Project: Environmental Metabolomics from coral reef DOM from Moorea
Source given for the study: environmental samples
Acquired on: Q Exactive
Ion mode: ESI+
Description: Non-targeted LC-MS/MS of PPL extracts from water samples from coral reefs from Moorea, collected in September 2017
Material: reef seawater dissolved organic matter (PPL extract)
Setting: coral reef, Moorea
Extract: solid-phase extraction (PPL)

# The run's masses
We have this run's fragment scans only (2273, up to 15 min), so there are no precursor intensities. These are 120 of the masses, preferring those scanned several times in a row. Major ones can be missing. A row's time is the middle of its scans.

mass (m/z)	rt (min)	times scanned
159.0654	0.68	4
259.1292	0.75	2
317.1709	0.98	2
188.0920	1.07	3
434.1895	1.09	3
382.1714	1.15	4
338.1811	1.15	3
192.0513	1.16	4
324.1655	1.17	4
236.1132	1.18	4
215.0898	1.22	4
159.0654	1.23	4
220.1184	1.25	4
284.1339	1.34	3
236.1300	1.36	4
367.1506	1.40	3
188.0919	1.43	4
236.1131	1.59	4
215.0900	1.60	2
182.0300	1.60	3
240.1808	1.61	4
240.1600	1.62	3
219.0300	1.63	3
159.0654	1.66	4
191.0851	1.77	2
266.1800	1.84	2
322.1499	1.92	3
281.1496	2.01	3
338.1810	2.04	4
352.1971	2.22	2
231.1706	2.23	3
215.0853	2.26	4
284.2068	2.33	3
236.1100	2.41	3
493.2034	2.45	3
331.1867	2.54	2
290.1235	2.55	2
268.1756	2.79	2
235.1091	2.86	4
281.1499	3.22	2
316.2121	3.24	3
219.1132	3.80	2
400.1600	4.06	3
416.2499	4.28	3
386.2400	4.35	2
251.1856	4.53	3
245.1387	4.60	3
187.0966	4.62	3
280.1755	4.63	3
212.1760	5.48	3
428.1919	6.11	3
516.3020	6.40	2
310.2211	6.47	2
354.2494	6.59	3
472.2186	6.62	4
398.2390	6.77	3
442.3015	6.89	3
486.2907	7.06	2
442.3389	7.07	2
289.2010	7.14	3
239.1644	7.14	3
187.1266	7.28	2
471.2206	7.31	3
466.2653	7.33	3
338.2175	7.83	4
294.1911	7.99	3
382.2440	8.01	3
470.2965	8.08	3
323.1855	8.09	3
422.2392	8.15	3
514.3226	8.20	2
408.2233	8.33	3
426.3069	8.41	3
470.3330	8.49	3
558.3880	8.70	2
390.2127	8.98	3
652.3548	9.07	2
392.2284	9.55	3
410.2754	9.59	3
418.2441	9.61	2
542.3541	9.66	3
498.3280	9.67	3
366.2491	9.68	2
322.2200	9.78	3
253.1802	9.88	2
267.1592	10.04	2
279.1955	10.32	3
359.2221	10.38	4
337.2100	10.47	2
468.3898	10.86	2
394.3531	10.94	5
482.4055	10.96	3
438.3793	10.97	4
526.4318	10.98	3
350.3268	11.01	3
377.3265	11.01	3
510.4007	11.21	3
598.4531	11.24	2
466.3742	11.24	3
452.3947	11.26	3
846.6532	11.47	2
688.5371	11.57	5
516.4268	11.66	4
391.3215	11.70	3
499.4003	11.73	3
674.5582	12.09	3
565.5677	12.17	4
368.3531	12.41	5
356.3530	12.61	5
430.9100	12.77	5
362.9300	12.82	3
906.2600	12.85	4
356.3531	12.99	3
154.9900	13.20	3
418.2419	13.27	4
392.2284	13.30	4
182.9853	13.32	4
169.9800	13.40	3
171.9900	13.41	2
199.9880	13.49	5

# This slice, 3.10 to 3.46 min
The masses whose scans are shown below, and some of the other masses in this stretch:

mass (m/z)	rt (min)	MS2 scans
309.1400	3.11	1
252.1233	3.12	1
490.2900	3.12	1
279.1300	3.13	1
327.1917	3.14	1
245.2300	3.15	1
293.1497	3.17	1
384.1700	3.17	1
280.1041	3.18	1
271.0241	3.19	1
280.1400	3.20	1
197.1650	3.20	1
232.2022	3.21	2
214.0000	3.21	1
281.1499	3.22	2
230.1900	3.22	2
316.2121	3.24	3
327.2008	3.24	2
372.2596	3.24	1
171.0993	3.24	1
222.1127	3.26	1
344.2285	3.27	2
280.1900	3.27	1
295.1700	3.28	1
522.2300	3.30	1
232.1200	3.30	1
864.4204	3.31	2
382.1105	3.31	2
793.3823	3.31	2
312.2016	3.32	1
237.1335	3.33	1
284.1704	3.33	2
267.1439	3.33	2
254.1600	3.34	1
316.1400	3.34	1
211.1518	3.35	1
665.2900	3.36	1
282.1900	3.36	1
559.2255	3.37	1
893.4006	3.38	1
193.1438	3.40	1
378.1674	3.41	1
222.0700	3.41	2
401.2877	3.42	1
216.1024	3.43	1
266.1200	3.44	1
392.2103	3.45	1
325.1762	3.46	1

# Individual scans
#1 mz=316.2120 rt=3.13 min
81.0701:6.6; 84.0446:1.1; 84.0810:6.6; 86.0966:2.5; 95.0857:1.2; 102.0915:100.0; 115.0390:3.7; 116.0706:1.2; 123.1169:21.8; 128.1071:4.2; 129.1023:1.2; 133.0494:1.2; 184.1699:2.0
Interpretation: Likely formula C16H29NO5 ([M+H]+, ion C16H30NO5+). (p = 0.91).
Possible structures for C16H29NO5 [M+H]+ (probability):
  COC(=O)CCC(=O)OCCN1C(C)(C)CC(O)CC1(C)C: 0.11
  CC1(C)CC(OC(=O)CCCC(=O)O)CC(C)(C)N1CCO (in silico): 0.03
  COC(=O)CCC(=O)OC1CC(C)(C)N(CCO)C(C)(C)C1 (in silico): 0.03
  other: 0.83
Peak assignments:
  81.0701 = C6H9+
  84.0810 = C5H10N+
  102.0915 = C5H12NO+
  123.1169 = C9H15+
  128.1071 = C7H14NO+

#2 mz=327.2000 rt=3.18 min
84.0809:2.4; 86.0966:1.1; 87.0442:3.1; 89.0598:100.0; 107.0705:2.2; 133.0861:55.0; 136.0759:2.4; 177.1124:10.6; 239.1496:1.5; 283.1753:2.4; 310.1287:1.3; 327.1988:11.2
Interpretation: Low-mass fragments fit 133.0861 C6H13O3+, 89.0598 C4H9O2+. Often a marker: 133.0861 (polyethylene glycol unit), 89.0598 (polyethylene glycol unit); isomers are possible. Formula: undetermined. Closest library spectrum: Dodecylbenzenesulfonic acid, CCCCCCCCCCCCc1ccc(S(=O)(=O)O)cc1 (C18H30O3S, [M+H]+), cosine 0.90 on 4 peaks; too weak to name it.

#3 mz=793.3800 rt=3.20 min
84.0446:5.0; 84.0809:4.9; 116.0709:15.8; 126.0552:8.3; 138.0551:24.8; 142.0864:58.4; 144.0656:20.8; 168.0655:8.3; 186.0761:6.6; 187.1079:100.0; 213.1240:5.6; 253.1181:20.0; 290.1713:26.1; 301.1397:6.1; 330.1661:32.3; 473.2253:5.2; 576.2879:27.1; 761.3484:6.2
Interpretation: Likely formula C33H56N6O16 ([M+H]+, ion C33H57N6O16+). (p = 0.88).
Possible structures for C33H56N6O16 [M+H]+ (probability):
  COC(=O)C(N)CCCC(NC(=O)CCC(NC(=O)C(C)NC(=O)C(C)OC1C(O)C(CO)OC(OC)C1NC(C)=O)C(=O)OC)C(=O)NC(C)C(=O)OC (in silico): 0.11
  other: 0.89
Peak assignments:
  84.0446 = C4H6NO+
  84.0809 = C5H10N+
  116.0709 = C5H10NO2+
  126.0552 = C6H8NO2+
  138.0551 = C7H8NO2+
  142.0864 = C7H12NO2+
  144.0656 = C6H10NO3+
  168.0655 = C8H10NO3+
  186.0761 = C8H12NO4+
  187.1079 = C8H15N2O3+
  213.1240 = C10H17N2O3+
  253.1181 = C12H17N2O4+
  290.1713 = C12H24N3O5+
  301.1397 = C13H21N2O6+
  330.1661 = C14H24N3O6+
  473.2253 = C20H33N4O9+

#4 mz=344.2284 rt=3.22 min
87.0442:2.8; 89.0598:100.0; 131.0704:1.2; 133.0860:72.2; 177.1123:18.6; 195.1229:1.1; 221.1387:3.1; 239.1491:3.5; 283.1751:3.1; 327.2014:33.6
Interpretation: [M+NH4]+ of C14H30O8: heptaethylene glycol, OCCOCCOCCOCCOCCOCCOCCO. (p = 0.96).
Possible structures for C14H30O8 [M+NH4]+ (probability):
  heptaethylene glycol, OCCOCCOCCOCCOCCOCCOCCO: 0.96
  other: 0.04
Peak assignments:
  89.0598 = C4H9O2+ (piece *CCOCCO)
  133.0860 = C6H13O3+ (piece *CCOCCOCCO)
  177.1123 = C8H17O4+ (piece *CCOCCOCCOCCO)
  327.2014 = C14H31O8+

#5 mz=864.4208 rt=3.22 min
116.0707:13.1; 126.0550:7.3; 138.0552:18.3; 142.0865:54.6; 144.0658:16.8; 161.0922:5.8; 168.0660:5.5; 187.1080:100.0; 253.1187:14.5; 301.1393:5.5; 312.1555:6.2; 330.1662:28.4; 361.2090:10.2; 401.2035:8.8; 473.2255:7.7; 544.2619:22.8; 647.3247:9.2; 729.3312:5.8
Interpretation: Likely formula C36H61N7O17 ([M+H]+, ion C36H62N7O17+). (p = 0.90). Class: Carboxylic acids and derivatives.
Peak assignments:
  116.0707 = C5H10NO2+
  126.0550 = C6H8NO2+
  138.0552 = C7H8NO2+
  142.0865 = C7H12NO2+
  144.0658 = C6H10NO3+
  161.0922 = C6H13N2O3+
  168.0660 = C8H10NO3+
  187.1080 = C8H15N2O3+
  253.1187 = C12H17N2O4+
  301.1393 = C13H21N2O6+
  312.1555 = C14H22N3O5+
  330.1662 = C14H24N3O6+
  361.2090 = C15H29N4O6+
  401.2035 = C17H29N4O7+
  473.2255 = C20H33N4O9+
  729.3312 = C31H49N6O14+

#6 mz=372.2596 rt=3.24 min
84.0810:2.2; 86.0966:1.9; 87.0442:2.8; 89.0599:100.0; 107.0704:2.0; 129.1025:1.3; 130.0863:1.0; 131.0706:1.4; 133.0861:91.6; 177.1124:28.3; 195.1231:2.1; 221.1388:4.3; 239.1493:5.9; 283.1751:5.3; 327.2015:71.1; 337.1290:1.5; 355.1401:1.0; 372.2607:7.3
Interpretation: Likely formula C16H34O8 ([M+NH4]+, ion C16H38NO8+). (p = 0.96). Class: Organooxygen compounds.
Possible structures for C16H34O8 [M+NH4]+ (probability):
  CCOCCOCCOCCOCCOCCOCCOCCO: 0.20
  other: 0.80
Peak assignments:
  89.0599 = C4H9O2+
  133.0861 = C6H13O3+
  177.1124 = C8H17O4+
  239.1493 = C10H23O6+
  283.1751 = C12H27O7+
  327.2015 = C14H31O8+
  372.2607 = C16H38NO8+ (precursor)

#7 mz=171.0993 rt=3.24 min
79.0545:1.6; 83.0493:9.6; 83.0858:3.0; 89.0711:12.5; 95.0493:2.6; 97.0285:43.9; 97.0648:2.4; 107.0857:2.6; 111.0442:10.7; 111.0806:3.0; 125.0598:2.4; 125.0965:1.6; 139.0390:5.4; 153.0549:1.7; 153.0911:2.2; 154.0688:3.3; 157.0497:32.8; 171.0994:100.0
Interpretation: Ion formula C7H16NaO3+; adduct and structure open. Another ion of the same compound would help confirm this.

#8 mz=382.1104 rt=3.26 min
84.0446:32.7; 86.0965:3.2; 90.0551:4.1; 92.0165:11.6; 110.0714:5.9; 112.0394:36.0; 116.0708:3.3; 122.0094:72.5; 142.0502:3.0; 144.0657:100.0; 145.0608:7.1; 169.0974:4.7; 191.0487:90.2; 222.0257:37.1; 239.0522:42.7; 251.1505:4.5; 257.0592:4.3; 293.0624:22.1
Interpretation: Likely formula C13H23N3O6S2 ([M+H]+, ion C13H24N3O6S2+). (p = 0.97). Class: Carboxylic acids and derivatives.
Peak assignments:
  84.0446 = C4H6NO+
  90.0551 = C3H8NO2+
  92.0165 = C2H6NOS+
  110.0714 = C5H8N3+
  112.0394 = C5H6NO2+
  144.0657 = C6H10NO3+
  145.0608 = C5H9N2O3+
  169.0974 = C8H13N2O2+
  191.0487 = C6H11N2O3S+
  222.0257 = C7H12NO3S2+
  239.0522 = C7H15N2O3S2+
  257.0592 = C10H13N2O4S+
  293.0624 = C10H17N2O4S2+

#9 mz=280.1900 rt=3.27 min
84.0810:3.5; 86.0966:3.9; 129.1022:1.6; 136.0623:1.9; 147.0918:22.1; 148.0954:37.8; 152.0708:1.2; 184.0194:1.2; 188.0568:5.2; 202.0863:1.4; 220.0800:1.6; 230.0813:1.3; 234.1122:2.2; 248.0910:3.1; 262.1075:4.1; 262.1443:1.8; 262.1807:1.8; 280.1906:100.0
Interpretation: Tentative composition C16H26NO3+. A better scan would help confirm this.

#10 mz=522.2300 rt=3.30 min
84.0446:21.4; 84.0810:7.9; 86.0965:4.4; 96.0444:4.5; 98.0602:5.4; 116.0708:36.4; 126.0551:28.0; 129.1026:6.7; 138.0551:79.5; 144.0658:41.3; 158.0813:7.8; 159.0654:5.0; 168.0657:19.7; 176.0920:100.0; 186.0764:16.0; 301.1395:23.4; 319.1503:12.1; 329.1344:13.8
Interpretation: Tentatively COC(=O)CCC(NC(=O)C(C)NC(=O)C(C)OC1C(O)C(CO)OC(O)C1NC(C)=O)C(=O)OC or a related isomer (C21H35N3O12, [M+H]+). (p = 0.51).
Peak assignments:
  84.0446 = C4H6NO+
  84.0810 = C5H10N+
  86.0965 = C5H12N+
  96.0444 = C5H6NO+
  98.0602 = C5H8NO+
  116.0708 = C5H10NO2+
  126.0551 = C6H8NO2+
  129.1026 = C6H13N2O+
  138.0551 = C7H8NO2+
  144.0658 = C6H10NO3+
  158.0813 = C7H12NO3+
  159.0654 = C7H11O4+
  168.0657 = C8H10NO3+
  176.0920 = C7H14NO4+
  186.0764 = C8H12NO4+
  301.1395 = C13H21N2O6+
  319.1503 = C13H23N2O7+
  329.1344 = C14H21N2O7+

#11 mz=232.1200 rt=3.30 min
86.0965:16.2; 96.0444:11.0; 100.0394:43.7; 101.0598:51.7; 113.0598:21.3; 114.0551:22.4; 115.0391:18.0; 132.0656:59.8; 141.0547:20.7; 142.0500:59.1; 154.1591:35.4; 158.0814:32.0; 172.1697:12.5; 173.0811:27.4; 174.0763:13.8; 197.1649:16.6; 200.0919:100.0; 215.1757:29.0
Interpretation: Low-mass fragments fit 174.0763 C7H12NO4+, 173.0811 C8H13O4+, 158.0814 C7H12NO3+, 142.0500 C6H8NO3+, 141.0547 C7H9O3+, 132.0656 C5H10NO3+, 115.0391 C5H7O3+, 114.0551 C5H8NO2+, 113.0598 C6H9O2+, 101.0598 C5H9O2+, 100.0394 C4H6NO2+, 96.0444 C5H6NO+, 86.0965 C5H12N+. Often a marker: 86.0965 (leucine or isoleucine immonium); isomers are possible. Formula: undetermined. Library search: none.

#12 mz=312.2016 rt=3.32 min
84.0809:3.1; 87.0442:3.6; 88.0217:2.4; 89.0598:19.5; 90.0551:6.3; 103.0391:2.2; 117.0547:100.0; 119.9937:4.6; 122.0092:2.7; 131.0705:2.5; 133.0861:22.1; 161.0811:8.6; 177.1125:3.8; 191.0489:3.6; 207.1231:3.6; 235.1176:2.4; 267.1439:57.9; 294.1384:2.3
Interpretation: Likely formula C13H26O7 ([M+NH4]+, ion C13H30NO7+). (p = 0.75).
Peak assignments:
  89.0598 = C4H9O2+
  117.0547 = C5H9O3+
  133.0861 = C6H13O3+
  161.0811 = C7H13O4+
  267.1439 = C11H23O7+

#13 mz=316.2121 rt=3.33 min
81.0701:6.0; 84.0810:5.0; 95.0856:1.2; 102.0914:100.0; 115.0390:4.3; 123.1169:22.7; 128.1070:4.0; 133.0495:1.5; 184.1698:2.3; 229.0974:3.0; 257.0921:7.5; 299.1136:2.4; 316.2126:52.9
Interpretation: Likely formula C16H29NO5 ([M+H]+, ion C16H30NO5+). (p = 0.90).
Possible structures for C16H29NO5 [M+H]+ (probability):
  COC(=O)CCC(=O)OCCN1C(C)(C)CC(O)CC1(C)C: 0.11
  CC1(C)CC(OC(=O)CCCC(=O)O)CC(C)(C)N1CCO (in silico): 0.03
  COC(=O)CCC(=O)OC1CC(C)(C)N(CCO)C(C)(C)C1 (in silico): 0.03
  other: 0.83
Peak assignments:
  81.0701 = C6H9+
  84.0810 = C5H10N+
  102.0914 = C5H12NO+
  115.0390 = C5H7O3+
  123.1169 = C9H15+
  316.2126 = C16H30NO5+ (precursor)

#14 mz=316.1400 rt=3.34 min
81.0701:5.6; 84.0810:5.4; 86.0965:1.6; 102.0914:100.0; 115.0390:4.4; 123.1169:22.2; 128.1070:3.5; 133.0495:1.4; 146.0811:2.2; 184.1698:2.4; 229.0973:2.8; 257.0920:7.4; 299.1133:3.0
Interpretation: Tentatively N=C(N)NCCC=C1NC(=O)N(C=Cc2ccc(O)cc2)C1=O (C15H17N5O3, [M+H]+). A better scan would help confirm this. (p = 0.54).
Possible structures for C15H17N5O3 [M+H]+ (probability):
  N=C(N)NCCC=C1NC(=O)N(C=Cc2ccc(O)cc2)C1=O: 0.54
  other: 0.46
Peak assignments:
  81.0701 = C6H9+
  84.0810 = C5H10N+
  102.0914 = C5H12NO+
  115.0390 = C5H7O3+
  123.1169 = C9H15+
  257.0920 = C14H13N2O3+

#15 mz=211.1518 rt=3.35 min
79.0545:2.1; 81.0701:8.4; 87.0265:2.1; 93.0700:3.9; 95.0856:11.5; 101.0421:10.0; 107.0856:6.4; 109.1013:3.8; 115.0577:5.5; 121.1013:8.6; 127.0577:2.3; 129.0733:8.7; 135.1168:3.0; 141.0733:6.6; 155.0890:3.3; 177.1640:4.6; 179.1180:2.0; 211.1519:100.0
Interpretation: Ion formula C13H23S+; adduct and structure open. (p = 0.99).
Peak assignments:
  79.0545 = C6H7+
  81.0701 = C6H9+
  87.0265 = C4H7S+
  93.0700 = C7H9+
  95.0856 = C7H11+
  101.0421 = C5H9S+
  107.0856 = C8H11+
  109.1013 = C8H13+
  115.0577 = C6H11S+
  121.1013 = C9H13+
  127.0577 = C7H11S+
  129.0733 = C7H13S+
  135.1168 = C10H15+
  141.0733 = C8H13S+
  155.0890 = C9H15S+
  177.1640 = C13H21+
  211.1519 = C13H23S+ (precursor)

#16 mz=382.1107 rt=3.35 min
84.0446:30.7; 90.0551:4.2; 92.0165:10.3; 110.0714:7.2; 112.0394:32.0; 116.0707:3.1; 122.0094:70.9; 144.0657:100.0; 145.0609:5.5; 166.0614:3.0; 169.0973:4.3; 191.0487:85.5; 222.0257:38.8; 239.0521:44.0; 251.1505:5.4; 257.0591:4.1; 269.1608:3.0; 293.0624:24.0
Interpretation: Likely formula C13H23N3O6S2 ([M+H]+, ion C13H24N3O6S2+). (p = 0.97).
Peak assignments:
  84.0446 = C4H6NO+
  90.0551 = C3H8NO2+
  92.0165 = C2H6NOS+
  110.0714 = C5H8N3+
  112.0394 = C5H6NO2+
  144.0657 = C6H10NO3+
  145.0609 = C5H9N2O3+
  169.0973 = C8H13N2O2+
  191.0487 = C6H11N2O3S+
  222.0257 = C7H12NO3S2+
  239.0521 = C7H15N2O3S2+
  257.0591 = C10H13N2O4S+
  293.0624 = C10H17N2O4S2+

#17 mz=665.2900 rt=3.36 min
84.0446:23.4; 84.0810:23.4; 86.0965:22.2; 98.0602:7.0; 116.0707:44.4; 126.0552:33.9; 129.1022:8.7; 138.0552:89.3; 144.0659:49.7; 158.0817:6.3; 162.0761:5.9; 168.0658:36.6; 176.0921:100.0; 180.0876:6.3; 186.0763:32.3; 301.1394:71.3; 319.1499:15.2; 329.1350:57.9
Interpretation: Low-mass fragments fit 168.0658 C8H10NO3+, 162.0761 C6H12NO4+, 158.0817 C7H12NO3+, 144.0659 C6H10NO3+, 138.0552 C7H8NO2+, 129.1022 C6H13N2O+, 126.0552 C6H8NO2+, 116.0707 C5H10NO2+, 98.0602 C5H8NO+, 86.0965 C5H12N+, 84.0810 C5H10N+, 84.0446 C4H6NO+. Often a marker: 86.0965 (leucine or isoleucine immonium), 84.0810 (lysine or pipecolate immonium), 84.0446 (glutamate or glutamine fragment); isomers are possible. Formula: undetermined. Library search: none.

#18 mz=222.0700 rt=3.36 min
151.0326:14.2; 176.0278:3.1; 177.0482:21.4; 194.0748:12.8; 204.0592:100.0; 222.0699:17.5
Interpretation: Likely formula C10H11N3OS ([M+H]+, ion C10H12N3OS+). (p = 0.74).
Peak assignments:
  151.0326 = C7H7N2S+
  177.0482 = C9H9N2S+
  194.0748 = C9H12N3S+
  204.0592 = C10H10N3S+
  222.0699 = C10H12N3OS+ (precursor)

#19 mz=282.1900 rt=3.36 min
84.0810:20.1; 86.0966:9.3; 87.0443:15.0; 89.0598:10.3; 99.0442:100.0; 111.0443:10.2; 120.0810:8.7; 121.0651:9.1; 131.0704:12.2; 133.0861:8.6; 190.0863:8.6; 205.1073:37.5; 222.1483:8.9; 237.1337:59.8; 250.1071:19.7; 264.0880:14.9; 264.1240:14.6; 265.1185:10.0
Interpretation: Low-mass fragments fit 133.0861 C6H13O3+, 121.0651 C8H9O+, 120.0810 C8H10N+, 89.0598 C4H9O2+, 86.0966 C5H12N+, 84.0810 C5H10N+. Often a marker: 84.0810 (lysine or pipecolate immonium); isomers are possible. Formula: undetermined. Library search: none.

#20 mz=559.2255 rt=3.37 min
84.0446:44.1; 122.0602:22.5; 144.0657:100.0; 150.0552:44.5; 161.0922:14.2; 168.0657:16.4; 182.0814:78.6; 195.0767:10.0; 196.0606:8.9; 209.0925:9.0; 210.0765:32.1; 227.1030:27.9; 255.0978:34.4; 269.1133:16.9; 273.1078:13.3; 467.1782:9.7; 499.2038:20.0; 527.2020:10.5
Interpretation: Likely formula C23H34N4O12 ([M+H]+, ion C23H35N4O12+). (p = 0.90).
Peak assignments:
  84.0446 = C4H6NO+
  122.0602 = C7H8NO+
  144.0657 = C6H10NO3+
  150.0552 = C8H8NO2+
  161.0922 = C6H13N2O3+
  168.0657 = C8H10NO3+
  182.0814 = C9H12NO3+
  195.0767 = C9H11N2O3+
  196.0606 = C9H10NO4+
  209.0925 = C10H13N2O3+
  210.0765 = C10H12NO4+
  227.1030 = C10H15N2O4+
  255.0978 = C11H15N2O5+
  269.1133 = C12H17N2O5+
  273.1078 = C11H17N2O6+
  467.1782 = C20H27N4O9+
  499.2038 = C21H31N4O10+

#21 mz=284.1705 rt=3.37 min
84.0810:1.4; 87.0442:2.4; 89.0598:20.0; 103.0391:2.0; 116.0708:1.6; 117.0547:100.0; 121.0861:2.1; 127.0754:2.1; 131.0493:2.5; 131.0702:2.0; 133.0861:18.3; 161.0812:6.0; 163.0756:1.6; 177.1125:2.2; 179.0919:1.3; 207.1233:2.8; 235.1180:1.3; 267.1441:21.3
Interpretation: Tentatively COC(=O)COCCOCCOCCOCCO (C11H22O7, [M+NH4]+). (p = 0.69). Class: Carboxylic acids and derivatives.
Possible structures for C11H22O7 [M+NH4]+ (probability):
  COC(=O)COCCOCCOCCOCCO: 0.69
  other: 0.31
Peak assignments:
  89.0598 = C4H9O2+
  117.0547 = C5H9O3+
  133.0861 = C6H13O3+
  267.1441 = C11H23O7+

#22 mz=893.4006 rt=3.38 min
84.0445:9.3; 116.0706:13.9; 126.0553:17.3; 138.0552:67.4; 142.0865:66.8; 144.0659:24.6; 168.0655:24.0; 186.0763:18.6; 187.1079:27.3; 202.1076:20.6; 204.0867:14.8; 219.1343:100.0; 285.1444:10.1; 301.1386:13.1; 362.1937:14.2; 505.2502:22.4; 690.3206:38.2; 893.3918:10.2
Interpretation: Neutral losses: C8H13NO5 to 690.3206. Low-mass fragments fit 168.0655 C8H10NO3+, 144.0659 C6H10NO3+, 142.0865 C7H12NO2+, 138.0552 C7H8NO2+, 126.0553 C6H8NO2+, 116.0706 C5H10NO2+, 84.0445 C4H6NO+. Formula: undetermined. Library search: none.

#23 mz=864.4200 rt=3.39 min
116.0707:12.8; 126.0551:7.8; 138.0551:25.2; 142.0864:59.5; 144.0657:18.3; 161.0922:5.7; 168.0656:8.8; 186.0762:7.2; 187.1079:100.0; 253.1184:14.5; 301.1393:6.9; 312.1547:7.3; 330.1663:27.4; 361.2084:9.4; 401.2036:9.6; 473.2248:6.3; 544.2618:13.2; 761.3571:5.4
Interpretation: Likely formula C36H61N7O17 ([M+H]+, ion C36H62N7O17+). (p = 0.90).
Peak assignments:
  116.0707 = C5H10NO2+
  126.0551 = C6H8NO2+
  138.0551 = C7H8NO2+
  142.0864 = C7H12NO2+
  144.0657 = C6H10NO3+
  161.0922 = C6H13N2O3+
  168.0656 = C8H10NO3+
  186.0762 = C8H12NO4+
  187.1079 = C8H15N2O3+
  253.1184 = C12H17N2O4+
  301.1393 = C13H21N2O6+
  330.1663 = C14H24N3O6+
  361.2084 = C15H29N4O6+
  401.2036 = C17H29N4O7+
  761.3571 = C32H53N6O15+

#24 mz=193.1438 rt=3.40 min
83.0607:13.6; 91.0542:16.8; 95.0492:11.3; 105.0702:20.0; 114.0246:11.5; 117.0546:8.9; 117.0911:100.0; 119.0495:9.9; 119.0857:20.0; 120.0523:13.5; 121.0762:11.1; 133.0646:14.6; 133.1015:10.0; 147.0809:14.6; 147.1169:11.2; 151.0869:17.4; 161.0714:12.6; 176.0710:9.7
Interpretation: Likely formula C9H20O4 ([M+H]+, ion C9H21O4+). (p = 0.92).
Peak assignments:
  91.0542 = C7H7+
  95.0492 = C6H7O+
  105.0702 = C8H9+
  117.0911 = C6H13O2+

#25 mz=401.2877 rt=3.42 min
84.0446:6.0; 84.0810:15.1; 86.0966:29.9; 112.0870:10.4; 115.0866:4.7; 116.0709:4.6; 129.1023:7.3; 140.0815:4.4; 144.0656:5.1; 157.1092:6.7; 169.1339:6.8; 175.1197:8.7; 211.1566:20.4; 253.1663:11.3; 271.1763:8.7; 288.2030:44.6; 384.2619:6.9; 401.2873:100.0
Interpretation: Likely isoleucylleucylarginine, CCC(C)C(N)C(=O)NC(CC(C)C)C(=O)NC(CCCN=C(N)N)C(=O)O or a close isomer (C18H36N6O4, [M+H]+). (p = 0.80). Class: Polypeptides.
Peak assignments:
  84.0446 = C4H6NO+
  84.0810 = C5H10N+
  86.0966 = C5H12N+
  112.0870 = C5H10N3+
  115.0866 = C5H11N2O+
  116.0709 = C5H10NO2+
  129.1023 = C6H13N2O+
  140.0815 = C6H10N3O+
  144.0656 = C6H10NO3+
  157.1092 = C6H13N4O+
  169.1339 = C9H17N2O+
  175.1197 = C6H15N4O2+
  253.1663 = C12H21N4O2+
  271.1763 = C12H23N4O3+
  288.2030 = C12H26N5O3+
  384.2619 = C18H34N5O4+
  401.2873 = C18H37N6O4+ (precursor)

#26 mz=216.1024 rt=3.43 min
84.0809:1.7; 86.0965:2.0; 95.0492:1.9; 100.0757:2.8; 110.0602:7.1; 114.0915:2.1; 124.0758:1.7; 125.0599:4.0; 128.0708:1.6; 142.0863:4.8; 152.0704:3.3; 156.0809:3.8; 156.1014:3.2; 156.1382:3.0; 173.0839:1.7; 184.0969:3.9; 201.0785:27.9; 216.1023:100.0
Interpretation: Likely formula C13H13NO2 ([M+H]+, ion C13H14NO2+). (p = 0.77).
Peak assignments:
  84.0809 = C5H10N+
  95.0492 = C6H7O+
  100.0757 = C5H10NO+
  110.0602 = C6H8NO+
  124.0758 = C7H10NO+
  125.0599 = C7H9O2+
  128.0708 = C6H10NO2+
  152.0704 = C8H10NO2+
  156.0809 = C11H10N+
  201.0785 = C12H11NO2+•
  216.1023 = C13H14NO2+ (precursor)

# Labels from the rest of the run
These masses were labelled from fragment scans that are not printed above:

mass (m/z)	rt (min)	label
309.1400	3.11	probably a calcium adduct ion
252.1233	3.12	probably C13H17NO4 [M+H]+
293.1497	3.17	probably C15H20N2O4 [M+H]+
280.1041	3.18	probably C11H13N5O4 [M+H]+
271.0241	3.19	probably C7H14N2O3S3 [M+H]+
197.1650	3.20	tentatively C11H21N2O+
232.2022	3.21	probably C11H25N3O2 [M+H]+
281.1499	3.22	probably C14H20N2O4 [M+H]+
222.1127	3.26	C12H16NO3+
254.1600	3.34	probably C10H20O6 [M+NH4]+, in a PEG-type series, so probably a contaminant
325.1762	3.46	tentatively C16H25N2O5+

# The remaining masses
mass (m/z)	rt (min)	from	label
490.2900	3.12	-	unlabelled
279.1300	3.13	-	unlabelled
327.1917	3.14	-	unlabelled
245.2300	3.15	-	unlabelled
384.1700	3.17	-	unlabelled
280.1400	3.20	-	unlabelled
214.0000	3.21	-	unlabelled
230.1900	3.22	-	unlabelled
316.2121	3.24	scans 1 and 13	probably C16H29NO5 [M+H]+
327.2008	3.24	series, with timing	probably [M+H]+ of the molecule that gives 344.2285 (heptaethylene glycol), usually a lab contaminant
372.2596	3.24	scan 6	probably C16H34O8 [M+NH4]+
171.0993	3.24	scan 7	probably C7H16NaO3+
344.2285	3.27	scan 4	heptaethylene glycol, C14H30O8 [M+NH4]+, usually a lab contaminant
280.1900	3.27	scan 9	tentatively C16H26NO3+
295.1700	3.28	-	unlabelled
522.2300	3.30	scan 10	tentatively COC(=O)CCC(NC(=O)C(C)NC(=O)C(C)OC1C(O)C(CO)OC(O)C1NC(C)=O)C(=O)OC or an isomer, C21H35N3O12 [M+H]+
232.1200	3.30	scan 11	unlabelled
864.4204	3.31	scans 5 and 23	probably C36H61N7O17 [M+H]+
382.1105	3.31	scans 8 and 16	probably C13H23N3O6S2 [M+H]+
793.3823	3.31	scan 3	probably C33H56N6O16 [M+H]+
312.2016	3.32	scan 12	probably C13H26O7 [M+NH4]+, in a PEG-type series, so probably a contaminant
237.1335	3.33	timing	probably [M+H]+ of the molecule that gives 254.1600 (C10H20O6), in a PEG-type series, so probably a contaminant
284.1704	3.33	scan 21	tentatively COC(=O)COCCOCCOCCOCCO, C11H22O7 [M+NH4]+, usually a lab contaminant
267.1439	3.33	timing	probably [M+H]+ of the molecule that gives 284.1704 (tentatively COC(=O)COCCOCCOCCOCCO), usually a lab contaminant
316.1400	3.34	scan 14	tentatively N=C(N)NCCC=C1NC(=O)N(C=Cc2ccc(O)cc2)C1=O, C15H17N5O3 [M+H]+
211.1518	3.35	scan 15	C13H23S+
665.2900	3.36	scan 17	unlabelled
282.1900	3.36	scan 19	unlabelled
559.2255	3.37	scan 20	probably C23H34N4O12 [M+H]+
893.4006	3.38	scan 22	unlabelled
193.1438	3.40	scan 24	probably C9H20O4 [M+H]+
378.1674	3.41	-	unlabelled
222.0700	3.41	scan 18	probably C10H11N3OS [M+H]+
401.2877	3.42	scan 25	likely isoleucylleucylarginine or an isomer, C18H36N6O4 [M+H]+
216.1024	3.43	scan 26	probably C13H13NO2 [M+H]+
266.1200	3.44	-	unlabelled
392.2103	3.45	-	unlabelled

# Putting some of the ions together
- At 3.27 min, 2 masses probably come from one molecule, heptaethylene glycol (C14H30O8), usually a lab contaminant: 344.2285 [M+NH4]+ and 327.2008 [M+H]+.
- At 3.33 min, 2 masses probably come from one molecule, tentatively COC(=O)COCCOCCOCCOCCO (C11H22O7), usually a lab contaminant: 284.1704 [M+NH4]+ and 267.1439 [M+H]+.
- At 3.34 min, 2 masses probably come from one molecule, C10H20O6, in a PEG-type series, so probably a contaminant: 254.1600 [M+NH4]+ and 237.1335 [M+H]+.